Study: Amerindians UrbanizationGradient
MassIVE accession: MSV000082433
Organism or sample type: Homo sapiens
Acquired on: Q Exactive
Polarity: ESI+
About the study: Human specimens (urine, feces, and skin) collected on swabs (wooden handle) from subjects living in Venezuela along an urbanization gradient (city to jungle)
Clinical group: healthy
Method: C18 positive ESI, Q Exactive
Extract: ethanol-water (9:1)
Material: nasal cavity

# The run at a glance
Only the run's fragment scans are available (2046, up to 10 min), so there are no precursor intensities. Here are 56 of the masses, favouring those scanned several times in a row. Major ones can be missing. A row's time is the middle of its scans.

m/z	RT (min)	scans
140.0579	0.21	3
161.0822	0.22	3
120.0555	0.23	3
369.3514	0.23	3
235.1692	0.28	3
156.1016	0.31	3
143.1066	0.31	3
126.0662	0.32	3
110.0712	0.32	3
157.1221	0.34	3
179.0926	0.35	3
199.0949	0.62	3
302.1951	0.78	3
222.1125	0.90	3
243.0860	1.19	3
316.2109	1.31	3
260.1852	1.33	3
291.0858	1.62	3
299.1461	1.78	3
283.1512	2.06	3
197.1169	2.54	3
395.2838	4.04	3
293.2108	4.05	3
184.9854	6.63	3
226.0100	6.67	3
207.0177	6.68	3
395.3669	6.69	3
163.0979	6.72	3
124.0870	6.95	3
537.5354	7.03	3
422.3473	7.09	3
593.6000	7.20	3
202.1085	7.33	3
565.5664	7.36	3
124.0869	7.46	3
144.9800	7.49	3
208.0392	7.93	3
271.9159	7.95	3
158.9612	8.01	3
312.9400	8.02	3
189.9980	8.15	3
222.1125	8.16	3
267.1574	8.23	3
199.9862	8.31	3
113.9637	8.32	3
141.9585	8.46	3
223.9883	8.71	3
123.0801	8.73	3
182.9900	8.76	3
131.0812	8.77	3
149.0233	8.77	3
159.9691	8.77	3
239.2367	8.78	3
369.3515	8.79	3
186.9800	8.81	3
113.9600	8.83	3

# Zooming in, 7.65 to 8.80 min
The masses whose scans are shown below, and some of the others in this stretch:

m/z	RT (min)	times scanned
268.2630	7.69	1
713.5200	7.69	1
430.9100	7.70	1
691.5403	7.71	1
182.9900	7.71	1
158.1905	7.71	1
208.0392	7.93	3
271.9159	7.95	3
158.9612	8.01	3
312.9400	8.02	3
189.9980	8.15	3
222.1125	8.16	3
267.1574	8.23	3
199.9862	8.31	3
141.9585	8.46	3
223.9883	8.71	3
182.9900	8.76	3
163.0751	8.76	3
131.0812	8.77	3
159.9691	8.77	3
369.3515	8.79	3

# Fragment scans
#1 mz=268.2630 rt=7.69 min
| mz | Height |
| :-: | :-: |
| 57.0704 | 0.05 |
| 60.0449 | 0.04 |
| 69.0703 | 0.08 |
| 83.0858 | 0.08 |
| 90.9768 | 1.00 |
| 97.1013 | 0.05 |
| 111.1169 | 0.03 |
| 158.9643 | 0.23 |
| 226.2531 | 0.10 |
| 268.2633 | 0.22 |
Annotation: Best ion formula, uncertain: C17H34NO+. Some main peaks are unassigned, so the spectrum may be mixed.

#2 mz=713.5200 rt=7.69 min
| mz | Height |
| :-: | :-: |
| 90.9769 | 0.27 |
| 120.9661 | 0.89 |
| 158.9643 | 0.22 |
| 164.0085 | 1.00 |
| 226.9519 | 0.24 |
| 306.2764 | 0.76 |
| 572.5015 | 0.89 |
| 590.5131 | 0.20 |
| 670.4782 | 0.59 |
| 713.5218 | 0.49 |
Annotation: Likely the lipid PE-Cer 35:1;O3 (C37H75N2O7P, [M+Na]+).
Peak formulas, by exact mass:
713.5218: C37H75N2NaO7P+ precursor
670.4782: C35H70NNaO7P+
590.5131: C35H69NNaO4+
572.5015: C35H67NNaO3+
306.2764: C18H37NNaO+
164.0085: C2H8NNaO4P+

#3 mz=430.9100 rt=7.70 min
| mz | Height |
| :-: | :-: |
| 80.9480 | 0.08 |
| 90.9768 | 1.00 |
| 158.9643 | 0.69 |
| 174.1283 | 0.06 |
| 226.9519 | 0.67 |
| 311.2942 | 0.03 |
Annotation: Likely salt cluster ion.

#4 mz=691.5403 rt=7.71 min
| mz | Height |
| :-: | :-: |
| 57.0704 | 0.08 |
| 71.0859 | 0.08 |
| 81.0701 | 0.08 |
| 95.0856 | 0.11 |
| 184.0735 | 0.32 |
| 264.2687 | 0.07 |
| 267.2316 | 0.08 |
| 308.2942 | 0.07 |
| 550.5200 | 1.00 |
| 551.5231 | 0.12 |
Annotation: Elutes with scan 2, and together they fit one molecule, C37H75N2O7P, as [M+Na]+ there and [M+H]+ here. The ion is then C37H76N2O7P+.
Peak formulas, by exact mass:
550.5200: C35H68NO3+
308.2942: C20H38NO+
267.2316: C17H31O2+
264.2687: C18H34N+
184.0735: C5H15NO4P+
95.0856: C7H11+
81.0701: C6H9+
71.0859: C5H11+
57.0704: C4H9+

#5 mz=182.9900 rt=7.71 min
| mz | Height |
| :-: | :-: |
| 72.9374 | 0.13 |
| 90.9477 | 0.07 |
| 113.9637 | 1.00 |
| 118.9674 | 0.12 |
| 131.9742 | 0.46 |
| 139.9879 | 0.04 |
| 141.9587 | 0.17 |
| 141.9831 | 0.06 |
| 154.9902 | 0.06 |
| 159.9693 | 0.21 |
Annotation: Likely inorganic or metal-containing ion.

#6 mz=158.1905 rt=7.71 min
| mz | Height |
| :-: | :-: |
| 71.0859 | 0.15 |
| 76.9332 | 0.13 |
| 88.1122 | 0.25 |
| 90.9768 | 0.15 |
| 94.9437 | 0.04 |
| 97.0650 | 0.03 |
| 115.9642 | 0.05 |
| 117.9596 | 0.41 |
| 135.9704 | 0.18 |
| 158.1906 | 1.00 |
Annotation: Best ion formula, uncertain: C10H24N+.

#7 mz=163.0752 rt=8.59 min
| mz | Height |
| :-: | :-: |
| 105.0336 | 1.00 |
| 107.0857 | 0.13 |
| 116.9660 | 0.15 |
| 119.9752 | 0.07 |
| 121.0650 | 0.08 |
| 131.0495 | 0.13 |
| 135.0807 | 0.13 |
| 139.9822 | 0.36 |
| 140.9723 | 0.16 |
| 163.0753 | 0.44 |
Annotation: C10H11O2+; most likely C10H10O2 as [M+H]+. No structure assigned.
Ranked candidates for C10H10O2 [M+H]+:
Benzoylacetone, CC(=O)CC(=O)c1ccccc1 0.25
Allyl benzoate, C=CCOC(=O)c1ccccc1 0.20
not listed 0.55
Peak formulas, by exact mass:
163.0753: C10H11O2+ precursor
135.0807: C9H11O+
131.0495: C9H7O+
121.0650: C8H9O+
107.0857: C8H11+
105.0336: C7H5O+

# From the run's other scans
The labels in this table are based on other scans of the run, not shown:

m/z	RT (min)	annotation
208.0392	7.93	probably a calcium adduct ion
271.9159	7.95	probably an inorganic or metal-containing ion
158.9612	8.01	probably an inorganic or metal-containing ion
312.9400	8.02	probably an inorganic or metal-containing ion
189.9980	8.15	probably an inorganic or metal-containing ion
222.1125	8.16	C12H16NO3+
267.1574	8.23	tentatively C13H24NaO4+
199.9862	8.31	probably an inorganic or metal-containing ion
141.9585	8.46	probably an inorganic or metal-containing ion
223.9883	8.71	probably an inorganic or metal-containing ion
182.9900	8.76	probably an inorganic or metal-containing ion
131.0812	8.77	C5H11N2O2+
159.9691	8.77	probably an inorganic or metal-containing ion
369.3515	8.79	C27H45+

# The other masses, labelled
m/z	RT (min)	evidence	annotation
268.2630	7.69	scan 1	tentatively C17H34NO+ (the spectrum may be mixed)
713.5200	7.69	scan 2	likely PE-Cer 35:1;O3, C37H75N2O7P [M+Na]+
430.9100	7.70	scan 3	probably a salt cluster ion
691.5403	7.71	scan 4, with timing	probably [M+H]+ of the molecule that gives 713.5200 (likely PE-Cer 35:1;O3)
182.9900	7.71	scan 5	probably an inorganic or metal-containing ion
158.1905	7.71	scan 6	tentatively C10H24N+
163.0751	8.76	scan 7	probably C10H10O2 [M+H]+

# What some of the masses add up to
- At 7.69 min, 2 masses probably come from one molecule, likely PE-Cer 35:1;O3 (C37H75N2O7P): 713.5200 [M+Na]+ and 691.5403 [M+H]+.